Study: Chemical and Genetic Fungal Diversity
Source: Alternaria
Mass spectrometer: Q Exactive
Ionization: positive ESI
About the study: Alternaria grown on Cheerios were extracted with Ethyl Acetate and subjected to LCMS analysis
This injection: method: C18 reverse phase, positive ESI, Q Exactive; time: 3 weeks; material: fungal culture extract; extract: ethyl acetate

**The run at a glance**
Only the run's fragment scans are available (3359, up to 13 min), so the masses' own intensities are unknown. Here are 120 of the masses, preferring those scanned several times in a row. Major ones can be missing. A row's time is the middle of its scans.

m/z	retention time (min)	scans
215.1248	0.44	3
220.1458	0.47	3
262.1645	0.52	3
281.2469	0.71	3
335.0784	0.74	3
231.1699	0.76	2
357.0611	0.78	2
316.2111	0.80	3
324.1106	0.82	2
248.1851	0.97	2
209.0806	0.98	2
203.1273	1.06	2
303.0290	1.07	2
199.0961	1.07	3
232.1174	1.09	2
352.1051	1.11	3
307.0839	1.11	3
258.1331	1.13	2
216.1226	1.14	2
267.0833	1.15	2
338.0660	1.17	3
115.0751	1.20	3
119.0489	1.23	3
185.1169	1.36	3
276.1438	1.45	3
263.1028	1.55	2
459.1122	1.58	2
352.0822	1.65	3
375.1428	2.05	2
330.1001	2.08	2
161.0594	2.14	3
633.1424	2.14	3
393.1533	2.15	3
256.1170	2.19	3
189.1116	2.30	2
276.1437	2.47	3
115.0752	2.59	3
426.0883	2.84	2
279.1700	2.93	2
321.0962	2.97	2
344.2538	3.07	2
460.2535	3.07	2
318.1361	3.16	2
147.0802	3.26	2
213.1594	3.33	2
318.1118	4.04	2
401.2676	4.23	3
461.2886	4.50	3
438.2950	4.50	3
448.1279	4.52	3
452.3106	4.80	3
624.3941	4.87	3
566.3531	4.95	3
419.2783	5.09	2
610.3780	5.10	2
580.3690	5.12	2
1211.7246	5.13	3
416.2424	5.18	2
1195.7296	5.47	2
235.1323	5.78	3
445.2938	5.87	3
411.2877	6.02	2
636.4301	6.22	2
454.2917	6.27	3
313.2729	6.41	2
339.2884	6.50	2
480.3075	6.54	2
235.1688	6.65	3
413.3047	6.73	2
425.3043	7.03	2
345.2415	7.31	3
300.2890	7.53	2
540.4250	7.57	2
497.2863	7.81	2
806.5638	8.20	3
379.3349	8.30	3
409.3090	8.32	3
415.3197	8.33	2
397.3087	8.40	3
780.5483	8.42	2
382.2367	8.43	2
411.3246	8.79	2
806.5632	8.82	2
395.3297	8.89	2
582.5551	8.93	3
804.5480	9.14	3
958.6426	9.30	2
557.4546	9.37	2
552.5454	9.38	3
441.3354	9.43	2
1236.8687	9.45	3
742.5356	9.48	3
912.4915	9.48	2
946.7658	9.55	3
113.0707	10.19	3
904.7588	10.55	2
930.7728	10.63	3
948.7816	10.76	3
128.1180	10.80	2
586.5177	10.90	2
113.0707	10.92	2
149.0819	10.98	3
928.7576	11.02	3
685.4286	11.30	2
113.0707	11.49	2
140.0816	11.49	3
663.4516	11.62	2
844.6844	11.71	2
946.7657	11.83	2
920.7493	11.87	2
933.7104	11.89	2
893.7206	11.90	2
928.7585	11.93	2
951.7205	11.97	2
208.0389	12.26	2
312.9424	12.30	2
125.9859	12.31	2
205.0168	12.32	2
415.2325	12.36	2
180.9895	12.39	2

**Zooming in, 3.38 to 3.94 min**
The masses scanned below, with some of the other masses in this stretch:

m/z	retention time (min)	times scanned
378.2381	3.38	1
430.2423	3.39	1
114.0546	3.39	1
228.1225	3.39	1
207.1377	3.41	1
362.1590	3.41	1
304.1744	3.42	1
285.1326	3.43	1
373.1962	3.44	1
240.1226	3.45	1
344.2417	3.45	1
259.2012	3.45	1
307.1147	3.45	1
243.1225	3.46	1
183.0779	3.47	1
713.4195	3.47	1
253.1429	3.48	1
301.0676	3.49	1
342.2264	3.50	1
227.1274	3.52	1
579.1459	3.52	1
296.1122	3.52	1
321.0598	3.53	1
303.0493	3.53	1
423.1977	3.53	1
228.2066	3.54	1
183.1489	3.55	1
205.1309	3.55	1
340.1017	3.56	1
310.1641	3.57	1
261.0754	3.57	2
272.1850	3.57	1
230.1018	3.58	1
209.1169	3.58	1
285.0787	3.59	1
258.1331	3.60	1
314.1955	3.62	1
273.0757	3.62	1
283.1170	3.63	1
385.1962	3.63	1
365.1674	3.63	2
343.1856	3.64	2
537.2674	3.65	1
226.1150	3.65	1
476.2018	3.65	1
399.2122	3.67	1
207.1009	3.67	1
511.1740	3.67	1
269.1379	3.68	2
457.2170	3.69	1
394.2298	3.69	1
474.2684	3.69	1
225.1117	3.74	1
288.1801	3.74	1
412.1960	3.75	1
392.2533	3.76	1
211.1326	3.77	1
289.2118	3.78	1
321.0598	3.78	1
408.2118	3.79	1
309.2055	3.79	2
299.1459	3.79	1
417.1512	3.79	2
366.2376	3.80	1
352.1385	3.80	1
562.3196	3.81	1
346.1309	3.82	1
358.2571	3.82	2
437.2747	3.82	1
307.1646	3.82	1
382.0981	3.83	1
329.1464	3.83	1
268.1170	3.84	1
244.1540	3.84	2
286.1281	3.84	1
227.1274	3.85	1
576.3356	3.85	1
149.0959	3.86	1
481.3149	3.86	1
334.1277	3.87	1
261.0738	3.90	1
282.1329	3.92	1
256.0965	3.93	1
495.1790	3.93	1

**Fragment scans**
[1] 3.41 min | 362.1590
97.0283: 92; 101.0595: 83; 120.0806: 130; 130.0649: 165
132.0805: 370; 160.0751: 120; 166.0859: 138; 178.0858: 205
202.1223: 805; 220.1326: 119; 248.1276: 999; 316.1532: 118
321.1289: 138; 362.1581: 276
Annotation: Ion C19H24NO6+, likely [M+H]+ of C19H23NO6; structure open. Likely class: Carboxylic acids and derivatives.
Annotated peaks: 97.0283 C5H5O2+; 101.0595 C5H9O2+; 120.0806 C8H10N+; 130.0649 C9H8N+; 132.0805 C9H10N+; 160.0751 C10H10NO+; 166.0859 C9H12NO2+ (C10H12O4 lost); 178.0858 C10H12NO2+ (C9H12O4 lost); 202.1223 C13H16NO+ (C6H8O5 lost); 220.1326 C13H18NO2+ (C6H6O4 lost); 248.1276 C14H18NO3+ (C5H6O3 lost); 316.1532 C18H22NO4+ (CH2O2 lost); 362.1581 precursor

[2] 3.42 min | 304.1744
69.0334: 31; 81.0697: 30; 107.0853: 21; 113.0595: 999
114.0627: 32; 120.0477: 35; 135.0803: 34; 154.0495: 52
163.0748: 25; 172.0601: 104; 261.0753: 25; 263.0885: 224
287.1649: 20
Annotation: Ion formula C14H26NO6+; adduct and structure open. Likely class: Carboxylic acids and derivatives.
Annotated peaks: 113.0595 C6H9O2+ (C8H17NO4 lost); 154.0495 C7H8NO3+; 172.0601 C7H10NO4+ (C7H16O2 lost)

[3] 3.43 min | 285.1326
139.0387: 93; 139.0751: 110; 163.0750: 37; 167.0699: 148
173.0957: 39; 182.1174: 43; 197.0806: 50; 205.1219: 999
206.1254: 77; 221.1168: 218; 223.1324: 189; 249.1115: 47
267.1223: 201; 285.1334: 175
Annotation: Ion C14H21O6+, likely [M+H]+ of C14H20O6; structure open.
Candidates for C14H20O6 [M+H]+, with the chance of each: COc1cc(C(C)CC(C)(O)CC(=O)O)oc(=O)c1C: 43%; not listed: 57%
Annotated peaks: 139.0387 C7H7O3+ (C7H14O3 lost); 139.0751 C8H11O2+ (C6H10O4 lost); 167.0699 C9H11O3+ (C5H10O3 lost); 197.0806 C10H13O4+ (C4H8O2 lost); 205.1219 C13H17O2+ (CH4O4 lost); 221.1168 C13H17O3+ (CH2O2 + H2O lost); 223.1324 C13H19O3+ (CH2O3 lost); 249.1115 C14H17O4+ (2 H2O lost); 267.1223 C14H19O5+ (H2O lost); 285.1334 precursor

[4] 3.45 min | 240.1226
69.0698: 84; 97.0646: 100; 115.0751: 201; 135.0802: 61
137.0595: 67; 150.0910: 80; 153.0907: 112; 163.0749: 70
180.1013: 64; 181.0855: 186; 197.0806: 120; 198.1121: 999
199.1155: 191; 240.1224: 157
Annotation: Ion C12H18NO4+, likely [M+H]+ of C12H17NO4; structure open.
Annotated peaks: 69.0698 C5H9+ (C7H9NO4 lost); 97.0646 C6H9O+ (C6H9NO3 lost); 115.0751 C6H11O2+ (C6H7NO2 lost); 135.0802 C9H11O+ (C3H7NO3 lost); 137.0595 C8H9O2+ (C4H9NO2 lost); 150.0910 C9H12NO+ (C3H6O3 lost); 153.0907 C9H13O2+ (C3H5NO2 lost); 163.0749 C10H11O2+ (C2H7NO2 lost); 180.1013 C10H14NO2+ (C2H4O2 lost); 181.0855 C10H13O3+ (C2H5NO lost); 197.0806 C10H13O4+ (C2H5N lost); 198.1121 C10H16NO3+ (C2H2O lost); 240.1224 precursor

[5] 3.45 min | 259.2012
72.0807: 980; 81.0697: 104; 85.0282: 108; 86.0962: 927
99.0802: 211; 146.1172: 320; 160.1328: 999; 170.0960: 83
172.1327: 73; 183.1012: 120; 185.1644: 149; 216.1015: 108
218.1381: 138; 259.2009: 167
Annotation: Ion C13H27N2O3+, likely [M+H]+ of C13H26N2O3; structure open. Likely class: Carboxylic acids and derivatives.
Candidates for C13H26N2O3 [M+H]+, with the chance of each: CCOC(=O)C(NC(=O)C(N)C(C)C)C(C)CC (in silico): 13%; not listed: 87%
Annotated peaks: 72.0807 C4H10N+ (C9H17NO3 lost); 81.0697 C6H9+ (C7H18N2O3 lost); 85.0282 C4H5O2+ (C9H22N2O lost); 86.0962 C5H12N+ (C8H15NO3 lost); 99.0802 C6H11O+ (C7H16N2O2 lost); 146.1172 C7H16NO2+ (C6H11NO lost); 160.1328 C8H18NO2+ (C5H9NO lost); 172.1327 C9H18NO2+ (C4H9NO lost); 185.1644 C10H21N2O+ (C3H6O2 lost); 259.2009 precursor

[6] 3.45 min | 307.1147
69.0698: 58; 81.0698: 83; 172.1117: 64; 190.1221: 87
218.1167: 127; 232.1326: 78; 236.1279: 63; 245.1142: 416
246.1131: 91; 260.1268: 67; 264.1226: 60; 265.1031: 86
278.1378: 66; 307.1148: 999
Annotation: Elutes with scan 3, and together they fit one molecule, C14H20O6, as [M+H]+ there and [M+Na]+ here. The ion is then C14H20NaO6+.
Annotated peaks: 69.0698 C5H9+; 81.0698 C6H9+; 245.1142 C13H18NaO3+ (CH2O3 lost); 265.1031 C12H18NaO5+ (C2H2O lost); 307.1148 precursor

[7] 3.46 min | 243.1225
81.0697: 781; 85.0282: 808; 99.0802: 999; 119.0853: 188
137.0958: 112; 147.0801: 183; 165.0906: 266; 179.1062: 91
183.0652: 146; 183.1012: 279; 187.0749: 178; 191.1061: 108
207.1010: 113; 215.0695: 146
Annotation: Ion formula C12H19O5+; adduct and structure open.
Annotated peaks: 81.0697 C6H9+ (C6H10O5 lost); 85.0282 C4H5O2+ (C8H14O3 lost); 99.0802 C6H11O+ (C6H8O4 lost); 119.0853 C9H11+ (C3H8O5 lost); 137.0958 C9H13O+ (C3H6O4 lost); 147.0801 C10H11O+; 165.0906 C10H13O2+ (C2H6O3 lost); 179.1062 C11H15O2+ (CH2O2 + H2O lost); 183.0652 C9H11O4+ (C3H8O lost); 183.1012 C10H15O3+ (C2H4O2 lost); 207.1010 C12H15O3+ (2 H2O lost)

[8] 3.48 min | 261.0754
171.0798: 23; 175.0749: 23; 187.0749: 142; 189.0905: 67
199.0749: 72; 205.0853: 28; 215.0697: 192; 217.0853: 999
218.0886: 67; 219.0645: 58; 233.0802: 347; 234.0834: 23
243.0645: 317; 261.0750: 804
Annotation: Ion formula C14H13O5+; adduct and structure open.
Annotated peaks: 187.0749 C12H11O2+ (C2H2O3 lost); 189.0905 C12H13O2+ (C2O3 lost); 199.0749 C13H11O2+ (CH2O3 lost); 215.0697 C13H11O3+ (CH2O2 lost); 217.0853 C13H13O3+ (CO2 lost); 219.0645 C12H11O4+ (C2H2O lost); 233.0802 C13H13O4+ (CO lost); 243.0645 C14H11O4+ (H2O lost); 261.0750 precursor

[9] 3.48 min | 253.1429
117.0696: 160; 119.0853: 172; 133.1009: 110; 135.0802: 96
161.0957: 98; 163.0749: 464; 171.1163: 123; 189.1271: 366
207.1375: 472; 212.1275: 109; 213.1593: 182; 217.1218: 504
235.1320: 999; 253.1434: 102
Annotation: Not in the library, but it fragments like 9a-hydroxy-3,4a,5-trimethyl-5,6,7,8,8a,9-hexahydro-4H-benzo[f][1]benzofuran-2-one (CC1=C2CC3(C)C(C)CCCC3CC2(O)OC1=O) offset by +1.9793 = +O -CH2. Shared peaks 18, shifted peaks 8. Ion C14H21O4+, neutral C14H20O4. The formula is firmer than the structure.
Annotated peaks: 117.0696 C9H9+ (C5H12O4 lost); 119.0853 C9H11+ (C5H10O4 lost); 133.1009 C10H13+ (C4H8O4 lost); 135.0802 C9H11O+ (C5H10O3 lost); 161.0957 C11H13O+ (C3H8O3 lost); 163.0749 C10H11O2+ (C4H10O2 lost); 189.1271 C13H17O+ (CH2O2 + H2O lost); 207.1375 C13H19O2+ (CH2O2 lost); 217.1218 C14H17O2+ (2 H2O lost); 235.1320 C14H19O3+ (H2O lost); 253.1434 precursor

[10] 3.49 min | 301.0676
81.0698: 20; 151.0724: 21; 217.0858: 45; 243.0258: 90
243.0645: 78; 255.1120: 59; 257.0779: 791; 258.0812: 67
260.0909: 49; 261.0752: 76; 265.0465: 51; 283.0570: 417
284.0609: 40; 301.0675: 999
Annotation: Ion C14H14NaO6+, likely [M+Na]+ of C14H14O6; structure open.
Candidates for C14H14O6 [M+Na]+, with the chance of each: Alternarienonic acid, COc1cc(O)c(C(=O)O)c(C2=C(C)CC(O)C2=O)c1: 11%; COc1cc(O)c2c(c1)C(C(=O)O)=C(C)CC(O)C2=O: 3%; not listed: 86%
Annotated peaks: 217.0858 C13H13O3+ (CHNaO3 lost); 243.0258 C11H8NaO5+ (C3H6O lost); 243.0645 C14H11O4+; 257.0779 C13H14NaO4+ (CO2 lost); 261.0752 C14H13O5+ (HNaO lost); 283.0570 C14H12NaO5+ (H2O lost); 301.0675 precursor

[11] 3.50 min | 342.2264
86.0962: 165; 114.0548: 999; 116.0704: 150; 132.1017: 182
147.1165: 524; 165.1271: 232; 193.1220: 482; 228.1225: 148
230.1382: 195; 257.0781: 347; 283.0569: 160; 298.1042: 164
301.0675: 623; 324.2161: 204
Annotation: Ion C18H32NO5+, likely [M+H]+ of C18H31NO5; structure open. Likely class: Carboxylic acids and derivatives.
Annotated peaks: 86.0962 C5H12N+; 114.0548 C5H8NO2+; 116.0704 C5H10NO2+; 132.1017 C6H14NO2+; 147.1165 C11H15+ (C7H17NO5 lost); 165.1271 C11H17O+ (C7H15NO4 lost); 193.1220 C12H17O2+ (C6H15NO3 lost); 228.1225 C11H18NO4+ (C7H14O lost); 230.1382 C11H20NO4+ (C7H12O lost); 324.2161 C18H30NO4+ (H2O lost)

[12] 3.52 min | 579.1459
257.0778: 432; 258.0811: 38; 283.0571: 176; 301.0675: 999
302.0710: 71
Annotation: Comes out with scan 10, and the two masses fit one molecule, C14H14O6, as [M+Na]+ there and [2M+Na]+ here. So this ion is probably C28H28NaO12+.
Annotated peaks: 257.0778 C13H14NaO4+; 283.0571 C14H12NaO5+; 301.0675 C14H14NaO6+

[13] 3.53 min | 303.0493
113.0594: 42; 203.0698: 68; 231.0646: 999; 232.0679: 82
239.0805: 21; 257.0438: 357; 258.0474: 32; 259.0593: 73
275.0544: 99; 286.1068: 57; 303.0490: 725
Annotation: Ion formula C15H11O7+; adduct and structure open.
Annotated peaks: 203.0698 C12H11O3+ (C3O4 lost); 231.0646 C13H11O4+ (C2O3 lost); 257.0438 C14H9O5+ (CH2O2 lost); 259.0593 C14H11O5+ (CO2 lost); 275.0544 C14H11O6+ (CO lost); 303.0490 precursor

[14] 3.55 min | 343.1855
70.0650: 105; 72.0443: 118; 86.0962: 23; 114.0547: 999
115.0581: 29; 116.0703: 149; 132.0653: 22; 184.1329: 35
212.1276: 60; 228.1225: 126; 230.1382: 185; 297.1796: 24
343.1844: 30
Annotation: Ion C16H27N2O6+, likely [M+H]+ of C16H26N2O6; structure open.
Annotated peaks: 70.0650 C4H8N+; 72.0443 C3H6NO+; 114.0547 C5H8NO2+; 116.0703 C5H10NO2+; 212.1276 C11H18NO3+ (C5H9NO3 lost); 228.1225 C11H18NO4+ (C5H9NO2 lost); 230.1382 C11H20NO4+ (C5H7NO2 lost); 343.1844 precursor

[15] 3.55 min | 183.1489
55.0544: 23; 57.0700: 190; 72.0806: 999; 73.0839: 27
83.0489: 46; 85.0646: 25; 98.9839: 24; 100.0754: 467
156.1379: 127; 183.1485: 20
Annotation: Ion formula C10H19N2O+; adduct and structure open.
Annotated peaks: 57.0700 C4H9+ (C6H10N2O lost); 72.0806 C4H10N+ (C6H9NO lost); 83.0489 C5H7O+ (C5H12N2 lost); 100.0754 C5H10NO+ (C5H9N lost); 156.1379 C9H18NO+ (HCN lost); 183.1485 precursor

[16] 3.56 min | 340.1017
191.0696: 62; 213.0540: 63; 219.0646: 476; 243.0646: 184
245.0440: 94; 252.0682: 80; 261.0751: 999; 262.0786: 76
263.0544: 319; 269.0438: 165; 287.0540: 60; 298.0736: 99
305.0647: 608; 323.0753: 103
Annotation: Ion formula C15H18NO8+; adduct and structure open.
Annotated peaks: 191.0696 C11H11O3+ (C4H7NO5 lost); 213.0540 C13H9O3+; 219.0646 C12H11O4+ (C3H7NO4 lost); 243.0646 C14H11O4+; 245.0440 C13H9O5+; 261.0751 C14H13O5+ (CH5NO3 lost); 263.0544 C13H11O6+ (C2H7NO2 lost); 269.0438 C15H9O5+; 287.0540 C15H11O6+ (2 H2O + NH3 lost); 305.0647 C15H13O7+ (H2O + NH3 lost); 323.0753 C15H15O8+ (NH3 lost)

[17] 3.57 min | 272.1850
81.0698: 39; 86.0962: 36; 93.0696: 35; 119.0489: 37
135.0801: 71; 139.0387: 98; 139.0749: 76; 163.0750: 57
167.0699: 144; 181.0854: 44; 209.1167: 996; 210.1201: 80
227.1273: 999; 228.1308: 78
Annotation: Ion C14H26NO4+, likely [M+NH4]+ of C14H22O4; structure open.
Annotated peaks: 135.0801 C9H11O+; 139.0387 C7H7O3+; 139.0749 C8H11O2+ (C6H15NO2 lost); 209.1167 C12H17O3+; 227.1273 C12H19O4+ (C2H7N lost)

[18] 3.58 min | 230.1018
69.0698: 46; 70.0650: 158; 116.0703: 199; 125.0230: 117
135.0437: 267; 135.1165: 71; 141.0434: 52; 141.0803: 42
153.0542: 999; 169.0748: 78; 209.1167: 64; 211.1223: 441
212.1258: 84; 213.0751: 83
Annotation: Ion C10H16NO5+, likely [M+NH4]+ of C10H12O5; structure open.
Annotated peaks: 69.0698 C5H9+ (C5H7NO5 lost); 125.0230 C6H5O3+ (C4H11NO2 lost); 135.0437 C8H7O2+; 153.0542 C8H9O3+ (C2H7NO2 lost); 213.0751 C10H13O5+ (NH3 lost)

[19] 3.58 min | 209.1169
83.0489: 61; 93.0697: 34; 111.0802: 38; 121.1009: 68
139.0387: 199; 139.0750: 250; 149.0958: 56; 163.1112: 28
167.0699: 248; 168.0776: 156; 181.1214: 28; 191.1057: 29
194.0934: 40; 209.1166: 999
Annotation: Ion formula C12H17O3+; adduct and structure open. Likely class: Pyrans.
Annotated peaks: 83.0489 C5H7O+ (C7H10O2 lost); 93.0697 C7H9+ (C5H8O3 lost); 111.0802 C7H11O+ (C5H6O2 lost); 121.1009 C9H13+ (C3H4O3 lost); 139.0387 C7H7O3+ (C5H10 lost); 139.0750 C8H11O2+ (C4H6O lost); 149.0958 C10H13O+ (C2H4O2 lost); 163.1112 C11H15O+ (CH2O2 lost); 167.0699 C9H11O3+ (C3H6 lost); 168.0776 C9H12O3+•; 181.1214 C11H17O2+ (CO lost); 191.1057 C12H15O2+ (H2O lost); 194.0934 C11H14O3+•; 209.1166 precursor

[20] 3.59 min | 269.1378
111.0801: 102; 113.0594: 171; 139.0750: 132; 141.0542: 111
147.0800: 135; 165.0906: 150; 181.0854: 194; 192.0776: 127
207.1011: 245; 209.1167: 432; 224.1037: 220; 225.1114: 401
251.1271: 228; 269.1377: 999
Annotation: The ion is best explained as C14H21O5+.
Annotated peaks: 111.0801 C7H11O+ (C7H10O4 lost); 113.0594 C6H9O2+ (C8H12O3 lost); 139.0750 C8H11O2+ (C6H10O3 lost); 141.0542 C7H9O3+ (C7H12O2 lost); 147.0800 C10H11O+ (C4H10O4 lost); 165.0906 C10H13O2+ (C4H8O3 lost); 181.0854 C10H13O3+ (C4H8O2 lost); 192.0776 C11H12O3+•; 207.1011 C12H15O3+ (C2H6O2 lost); 209.1167 C12H17O3+ (C2H4O2 lost); 224.1037 C12H16O4+•; 225.1114 C12H17O4+ (C2H4O lost); 251.1271 C14H19O4+ (H2O lost); 269.1377 precursor

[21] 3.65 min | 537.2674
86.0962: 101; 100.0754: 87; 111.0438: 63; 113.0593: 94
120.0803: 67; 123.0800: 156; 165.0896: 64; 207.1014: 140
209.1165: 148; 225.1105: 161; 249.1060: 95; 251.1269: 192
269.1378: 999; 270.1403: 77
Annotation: Possibly a dimer of the ion at 269.1378. Small ions: 123.0800 C8H11O+, 120.0803 C8H10N+, 113.0593 C6H9O2+, 111.0438 C6H7O2+, 100.0754 C5H10NO+, 86.0962 C5H12N+.

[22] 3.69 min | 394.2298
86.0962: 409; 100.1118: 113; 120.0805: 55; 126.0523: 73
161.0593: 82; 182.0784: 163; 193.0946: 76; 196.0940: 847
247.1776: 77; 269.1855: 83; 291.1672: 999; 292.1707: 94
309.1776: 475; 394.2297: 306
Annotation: Ion C18H33N3NaO5+, likely [M+Na]+ of C18H33N3O5; structure open. Likely class: Carboxylic acids and derivatives.
Annotated peaks: 86.0962 C5H12N+; 100.1118 C6H14N+; 120.0805 C8H10N+; 126.0523 C4H9NNaO2+; 161.0593 C10H9O2+; 182.0784 C7H13NNaO3+; 193.0946 C8H14N2NaO2+; 196.0940 C8H15NNaO3+ (C10H18N2O2 lost); 247.1776 C13H24N2NaO+ (C5H9NO4 lost); 269.1855 C14H25N2O3+ (C4H8NNaO2 lost); 291.1672 C14H24N2NaO3+ (C4H9NO2 lost); 309.1776 C14H26N2NaO4+ (C4H7NO lost); 394.2297 precursor

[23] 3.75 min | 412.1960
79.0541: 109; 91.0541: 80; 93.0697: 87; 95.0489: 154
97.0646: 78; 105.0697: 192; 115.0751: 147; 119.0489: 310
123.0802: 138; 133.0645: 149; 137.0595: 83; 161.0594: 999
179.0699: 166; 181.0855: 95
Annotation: Ion C20H30NO8+, likely [M+NH4]+ of C20H26O8; structure open.
Candidates for C20H26O8 [M+NH4]+, with the chance of each: CC(=O)CC1CCC(=O)C=CC(=O)OC(CC(C)=O)CCC(O)C=CC(=O)O1: 22%; not listed: 78%
Annotated peaks: 79.0541 C6H7+; 91.0541 C7H7+; 93.0697 C7H9+; 95.0489 C6H7O+; 97.0646 C6H9O+; 105.0697 C8H9+; 115.0751 C6H11O2+; 119.0489 C8H7O+; 123.0802 C8H11O+; 133.0645 C9H9O+; 137.0595 C8H9O2+; 161.0594 C10H9O2+; 179.0699 C10H11O3+; 181.0855 C10H13O3+

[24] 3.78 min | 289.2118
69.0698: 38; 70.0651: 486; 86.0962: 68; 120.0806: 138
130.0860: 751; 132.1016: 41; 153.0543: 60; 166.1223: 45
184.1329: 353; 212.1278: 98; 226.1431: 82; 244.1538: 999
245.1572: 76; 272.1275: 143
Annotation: Ion formula probably C14H29N2O4+.
Annotated peaks: 70.0651 C4H8N+; 86.0962 C5H12N+; 120.0806 C8H10N+; 130.0860 C6H12NO2+ (C8H17NO2 lost); 132.1016 C6H14NO2+ (C8H15NO2 lost); 153.0543 C8H9O3+; 184.1329 C10H18NO2+ (C4H11NO2 lost); 212.1278 C11H18NO3+; 226.1431 C12H20NO3+; 244.1538 C12H22NO4+ (C2H7N lost)

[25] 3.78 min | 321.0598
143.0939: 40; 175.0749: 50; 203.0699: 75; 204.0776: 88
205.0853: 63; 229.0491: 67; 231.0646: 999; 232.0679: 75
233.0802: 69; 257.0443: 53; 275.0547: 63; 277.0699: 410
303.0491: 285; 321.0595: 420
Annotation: Tentatively alternarian acid, COc1cc(O)c(C(=O)O)c(-c2c(C)cc(C(=O)O)oc2=O)c1 or a related isomer (C15H12O8, [M+H]+).
Candidates for C15H12O8 [M+H]+, with the chance of each: alternarian acid, COc1cc(O)c(C(=O)O)c(-c2c(C)cc(C(=O)O)oc2=O)c1: 10%; Alternatain B, COc1cc(O)c(C(=O)O)c(-c2cc(=O)oc(C(=O)O)c2C)c1: 5%; not listed: 85%
Annotated peaks: 175.0749 C11H11O2+ (C4H2O6 lost); 203.0699 C12H11O3+ (C3H2O5 lost); 205.0853 C12H13O3+ (C3O5 lost); 229.0491 C13H9O4+ (C2H4O4 lost); 231.0646 C13H11O4+ (C2H2O4 lost); 233.0802 C13H13O4+ (C2O4 lost); 257.0443 C14H9O5+ (CH2O2 + H2O lost); 275.0547 C14H11O6+ (CH2O2 lost); 277.0699 C14H13O6+ (CO2 lost); 303.0491 C15H11O7+ (H2O lost); 321.0595 precursor

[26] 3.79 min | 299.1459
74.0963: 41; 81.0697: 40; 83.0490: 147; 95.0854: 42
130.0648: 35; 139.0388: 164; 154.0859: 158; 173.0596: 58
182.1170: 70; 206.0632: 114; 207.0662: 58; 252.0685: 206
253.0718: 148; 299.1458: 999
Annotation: Small ions: 154.0859 C8H12NO2+, 130.0648 C9H8N+, 95.0854 C7H11+, 83.0490 C5H7O+, 81.0697 C6H9+, 74.0963 C4H12N+. Often a marker: 130.0648 (indole methylene); isomers are possible.

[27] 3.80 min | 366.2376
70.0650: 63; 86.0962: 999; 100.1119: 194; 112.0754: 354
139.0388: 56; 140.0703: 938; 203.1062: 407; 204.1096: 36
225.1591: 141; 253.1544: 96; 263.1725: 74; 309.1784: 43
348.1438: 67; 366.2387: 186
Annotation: Tentative formulas, best first: C19H32N3O4+ 0.61. The first would be C19H31N3O4 as [M+H]+. If C19H32N3O4+: fragments: 253.1544 C13H21N2O3+, 225.1591 C12H21N2O2+, 203.1062 C13H15O2+, 140.0703 C7H10NO2+, 139.0388 C7H7O3+, 112.0754 C6H10NO+, 100.1119 C6H14N+, 86.0962 C5H12N+, 70.0650 C4H8N+.

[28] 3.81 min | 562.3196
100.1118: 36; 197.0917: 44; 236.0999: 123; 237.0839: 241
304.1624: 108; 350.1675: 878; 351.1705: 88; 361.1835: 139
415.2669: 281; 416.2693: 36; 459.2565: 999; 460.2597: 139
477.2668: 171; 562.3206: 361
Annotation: Ion C26H45N5NaO7+, likely [M+Na]+ of C26H45N5O7; structure open.
Annotated peaks: 197.0917 C9H13N2O3+; 236.0999 C9H15N3NaO3+; 237.0839 C9H14N2NaO4+; 304.1624 C14H23N3NaO3+; 361.1835 C16H26N4NaO4+; 459.2565 C22H36N4NaO5+ (C4H9NO2 lost); 477.2668 C22H38N4NaO6+ (C4H7NO lost); 562.3206 precursor

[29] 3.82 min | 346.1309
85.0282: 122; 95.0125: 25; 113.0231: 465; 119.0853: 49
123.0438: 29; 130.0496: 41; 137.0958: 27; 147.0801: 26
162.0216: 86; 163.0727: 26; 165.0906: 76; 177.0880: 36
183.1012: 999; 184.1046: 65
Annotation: Ion formula probably C15H24NO6S+.
Annotated peaks: 85.0282 C4H5O2+; 113.0231 C5H5O3+; 119.0853 C9H11+; 130.0496 C5H8NO3+; 162.0216 C5H8NO3S+ (C10H16O3 lost); 165.0906 C10H13O2+ (C5H11NO4S lost); 183.1012 C10H15O3+ (C5H9NO3S lost)

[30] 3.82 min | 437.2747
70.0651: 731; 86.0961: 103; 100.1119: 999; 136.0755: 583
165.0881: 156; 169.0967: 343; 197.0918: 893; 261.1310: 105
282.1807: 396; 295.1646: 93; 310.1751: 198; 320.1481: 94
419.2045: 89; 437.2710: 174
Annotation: Ion C22H37N4O5+, likely [M+H]+ of C22H36N4O5; structure open.
Annotated peaks: 70.0651 C4H8N+; 86.0961 C5H12N+; 100.1119 C6H14N+; 136.0755 C8H10NO+; 169.0967 C8H13N2O2+; 197.0918 C9H13N2O3+; 282.1807 C14H24N3O3+ (C8H13NO2 lost); 295.1646 C15H23N2O4+ (C7H14N2O lost); 310.1751 C15H24N3O4+ (C7H13NO lost); 320.1481 C17H22NO5+ (C5H15N3 lost); 437.2710 precursor

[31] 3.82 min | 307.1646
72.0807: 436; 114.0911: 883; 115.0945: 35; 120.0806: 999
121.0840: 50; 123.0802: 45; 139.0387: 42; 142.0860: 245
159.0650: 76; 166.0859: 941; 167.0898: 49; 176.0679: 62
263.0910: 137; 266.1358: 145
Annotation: Tentatively Acetyl-valyl-phenylalanine, CC(=O)NC(C(=O)NC(Cc1ccccc1)C(=O)O)C(C)C or a related isomer (C16H22N2O4, [M+H]+). Likely class: Carboxylic acids and derivatives.
Annotated peaks: 72.0807 C4H10N+; 114.0911 C6H12NO+ (C10H11NO3 lost); 120.0806 C8H10N+ (C8H13NO4 lost); 123.0802 C8H11O+ (C8H12N2O3 lost); 139.0387 C7H7O3+ (C9H16N2O lost); 142.0860 C7H12NO2+ (C9H11NO2 lost); 159.0650 C7H11O4+ (C9H12N2 lost); 166.0859 C9H12NO2+ (C7H11NO2 lost)

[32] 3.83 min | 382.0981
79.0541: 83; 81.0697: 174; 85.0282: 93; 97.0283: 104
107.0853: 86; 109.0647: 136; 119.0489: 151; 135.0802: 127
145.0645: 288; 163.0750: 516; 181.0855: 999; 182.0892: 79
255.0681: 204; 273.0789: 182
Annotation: Small ions: 135.0802 C9H11O+, 109.0647 C7H9O+, 107.0853 C8H11+, 97.0283 C5H5O2+, 85.0282 C4H5O2+, 81.0697 C6H9+, 79.0541 C6H7+. Tentative formulas, best first: C14H24NO7S2+ 0.29; C17H21ClN3O3S+ 0.23.

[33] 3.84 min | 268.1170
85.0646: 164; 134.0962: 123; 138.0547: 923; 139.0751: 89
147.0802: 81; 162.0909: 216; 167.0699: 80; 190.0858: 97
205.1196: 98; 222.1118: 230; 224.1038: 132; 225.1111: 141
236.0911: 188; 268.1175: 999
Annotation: Ion formula C13H18NO5+; adduct and structure open. This scan alone may not settle the call.
Annotated peaks: 85.0646 C5H9O+ (C8H9NO4 lost); 134.0962 C9H12N+ (C4H6O5 lost); 138.0547 C7H8NO2+ (C6H10O3 lost); 139.0751 C8H11O2+ (C5H7NO3 lost); 147.0802 C10H11O+ (C3H7NO4 lost); 162.0909 C10H12NO+ (C3H6O4 lost); 167.0699 C9H11O3+ (C4H7NO2 lost); 190.0858 C11H12NO2+ (C2H6O3 lost); 222.1118 C12H16NO3+ (CH2O2 lost); 224.1038 C12H16O4+•; 225.1111 C12H17O4+ (HNCO lost); 236.0911 C12H14NO4+ (CH4O lost); 268.1175 precursor

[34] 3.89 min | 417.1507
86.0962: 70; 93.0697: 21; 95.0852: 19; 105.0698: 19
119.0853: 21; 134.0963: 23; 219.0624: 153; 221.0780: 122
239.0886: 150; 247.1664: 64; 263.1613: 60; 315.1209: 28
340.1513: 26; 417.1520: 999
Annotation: Comes out with scan 23, and together they fit one molecule, C20H26O8, as [M+NH4]+ there and [M+Na]+ here. Going by this scan only: Small ions: 134.0963 C9H12N+, 119.0853 C9H11+, 105.0698 C8H9+, 95.0852 C7H11+, 93.0697 C7H9+, 86.0962 C5H12N+. Often a marker: 86.0962 (leucine or isoleucine immonium); isomers are possible.

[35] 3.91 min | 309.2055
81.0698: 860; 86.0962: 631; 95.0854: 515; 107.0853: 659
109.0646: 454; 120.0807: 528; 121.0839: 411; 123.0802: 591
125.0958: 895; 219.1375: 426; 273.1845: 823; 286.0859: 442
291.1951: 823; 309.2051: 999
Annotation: Losses from the precursor: H2O to 291.1951, 2 H2O to 273.1845. Small ions: 125.0958 C8H13O+, 123.0802 C8H11O+, 120.0807 C8H10N+, 109.0646 C7H9O+, 107.0853 C8H11+, 95.0854 C7H11+, 86.0962 C5H12N+, 81.0698 C6H9+. Often a marker: 120.0807 (phenylalanine immonium), 86.0962 (leucine or isoleucine immonium); isomers are possible.

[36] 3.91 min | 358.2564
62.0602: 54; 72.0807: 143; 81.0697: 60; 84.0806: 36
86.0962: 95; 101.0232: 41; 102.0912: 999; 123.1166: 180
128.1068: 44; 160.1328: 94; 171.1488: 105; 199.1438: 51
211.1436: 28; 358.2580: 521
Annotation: Ion formula probably C19H36NO5+.
Candidates for C19H35NO5 [M+H]+, with the chance of each: CCCCOC(=O)CCC(=O)OC1CC(C)(C)N(CCO)C(C)(C)C1 (in silico): 12%; not listed: 88%
Annotated peaks: 62.0602 C2H8NO+; 72.0807 C4H10N+; 81.0697 C6H9+; 86.0962 C5H12N+; 101.0232 C4H5O3+; 102.0912 C5H12NO+; 123.1166 C9H15+; 128.1068 C7H14NO+; 160.1328 C8H18NO2+ (C11H18O3 lost); 358.2580 precursor

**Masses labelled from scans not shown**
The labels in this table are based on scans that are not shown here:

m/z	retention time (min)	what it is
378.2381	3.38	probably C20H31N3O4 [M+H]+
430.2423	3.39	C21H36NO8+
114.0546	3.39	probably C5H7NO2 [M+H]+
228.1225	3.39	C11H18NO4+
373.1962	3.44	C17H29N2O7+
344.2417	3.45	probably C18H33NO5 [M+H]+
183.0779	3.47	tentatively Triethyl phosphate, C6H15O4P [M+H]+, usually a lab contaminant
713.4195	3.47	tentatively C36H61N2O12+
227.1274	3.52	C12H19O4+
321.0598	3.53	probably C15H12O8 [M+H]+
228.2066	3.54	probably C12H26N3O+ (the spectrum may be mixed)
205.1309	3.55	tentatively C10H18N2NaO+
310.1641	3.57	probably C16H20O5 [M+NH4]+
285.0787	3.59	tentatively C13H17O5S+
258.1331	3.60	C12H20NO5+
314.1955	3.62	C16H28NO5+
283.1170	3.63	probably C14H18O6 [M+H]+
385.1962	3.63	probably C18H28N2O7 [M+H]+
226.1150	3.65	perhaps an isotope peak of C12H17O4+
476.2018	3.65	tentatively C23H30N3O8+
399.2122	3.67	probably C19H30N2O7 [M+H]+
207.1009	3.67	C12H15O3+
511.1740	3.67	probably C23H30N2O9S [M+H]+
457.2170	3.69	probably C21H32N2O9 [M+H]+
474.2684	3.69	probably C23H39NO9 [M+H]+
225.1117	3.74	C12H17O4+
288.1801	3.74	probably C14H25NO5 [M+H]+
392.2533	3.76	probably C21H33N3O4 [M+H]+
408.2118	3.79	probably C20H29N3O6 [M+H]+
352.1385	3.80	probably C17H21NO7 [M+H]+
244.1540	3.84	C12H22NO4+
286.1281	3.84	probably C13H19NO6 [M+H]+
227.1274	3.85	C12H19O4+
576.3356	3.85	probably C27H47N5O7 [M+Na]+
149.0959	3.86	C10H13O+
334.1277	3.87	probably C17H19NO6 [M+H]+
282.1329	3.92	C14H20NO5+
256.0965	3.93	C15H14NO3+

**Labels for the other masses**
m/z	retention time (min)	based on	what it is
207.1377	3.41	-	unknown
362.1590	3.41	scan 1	probably C19H23NO6 [M+H]+
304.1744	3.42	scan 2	C14H26NO6+
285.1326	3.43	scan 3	probably C14H20O6 [M+H]+
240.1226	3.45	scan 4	probably C12H17NO4 [M+H]+
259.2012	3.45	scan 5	probably C13H26N2O3 [M+H]+
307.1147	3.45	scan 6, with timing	probably [M+Na]+ of the molecule that gives 285.1326 (C14H20O6)
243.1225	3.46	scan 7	C12H19O5+
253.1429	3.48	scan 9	C14H21O4+
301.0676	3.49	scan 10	probably C14H14O6 [M+Na]+
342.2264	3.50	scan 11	probably C18H31NO5 [M+H]+
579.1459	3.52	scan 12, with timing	probably [2M+Na]+ of the molecule that gives 301.0676 (C14H14O6)
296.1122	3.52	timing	probably [M+NH4]+ of the molecule that gives 301.0676 (C14H14O6)
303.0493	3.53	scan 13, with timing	probably [M+H-H2O]+ of the molecule that gives 321.0598 (C15H12O8)
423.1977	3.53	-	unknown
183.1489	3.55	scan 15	C10H19N2O+
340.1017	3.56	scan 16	C15H18NO8+
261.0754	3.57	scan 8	C14H13O5+
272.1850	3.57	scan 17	probably C14H22O4 [M+NH4]+
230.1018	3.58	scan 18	probably C10H12O5 [M+NH4]+
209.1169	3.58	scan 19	C12H17O3+
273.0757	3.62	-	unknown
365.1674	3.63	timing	probably [M+Na]+ of the molecule that gives 343.1856 (C16H26N2O6)
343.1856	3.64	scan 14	probably C16H26N2O6 [M+H]+
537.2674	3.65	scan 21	unknown
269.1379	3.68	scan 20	C14H21O5+
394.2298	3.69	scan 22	probably C18H33N3O5 [M+Na]+
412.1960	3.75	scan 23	probably C20H26O8 [M+NH4]+
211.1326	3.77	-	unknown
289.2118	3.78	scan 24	tentatively C14H29N2O4+
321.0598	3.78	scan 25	tentatively alternarian acid or an isomer, C15H12O8 [M+H]+
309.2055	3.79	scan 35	unknown
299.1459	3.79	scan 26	unknown
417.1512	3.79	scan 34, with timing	probably [M+Na]+ of the molecule that gives 412.1960 (C20H26O8)
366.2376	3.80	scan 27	unknown
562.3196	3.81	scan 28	probably C26H45N5O7 [M+Na]+
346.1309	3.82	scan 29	tentatively C15H24NO6S+
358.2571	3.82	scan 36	tentatively C19H36NO5+
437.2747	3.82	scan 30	probably C22H36N4O5 [M+H]+
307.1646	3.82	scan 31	tentatively Acetyl-valyl-phenylalanine or an isomer, C16H22N2O4 [M+H]+
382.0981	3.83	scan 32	unknown
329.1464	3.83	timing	probably [M+Na]+ of the molecule that gives 307.1646 (tentatively Acetyl-valyl-phenylalanine or an isomer)
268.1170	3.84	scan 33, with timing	probably [M+H-H2O]+ of the molecule that gives 286.1281 (C13H19NO6)
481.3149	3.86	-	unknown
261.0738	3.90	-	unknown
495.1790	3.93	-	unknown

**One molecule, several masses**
- At 3.43 min, 2 masses probably come from one molecule, C14H20O6: 285.1326 [M+H]+ and 307.1147 [M+Na]+.
- At 3.49 min, 3 masses probably come from one molecule, C14H14O6: 301.0676 [M+Na]+, 296.1122 [M+NH4]+ and 579.1459 [2M+Na]+.
- At 3.53 min, 2 masses probably come from one molecule, C15H12O8: 321.0598 [M+H]+ and 303.0493 [M+H-H2O]+.
- At 3.64 min, 2 masses probably come from one molecule, C16H26N2O6: 343.1856 [M+H]+ and 365.1674 [M+Na]+.
- At 3.75 min, 2 masses probably come from one molecule, C20H26O8: 412.1960 [M+NH4]+ and 417.1512 [M+Na]+.
- At 3.82 min, 2 masses probably come from one molecule, tentatively Acetyl-valyl-phenylalanine or an isomer (C16H22N2O4): 307.1646 [M+H]+ and 329.1464 [M+Na]+.
- At 3.84 min, 2 masses probably come from one molecule, C13H19NO6: 286.1281 [M+H]+ and 268.1170 [M+H-H2O]+.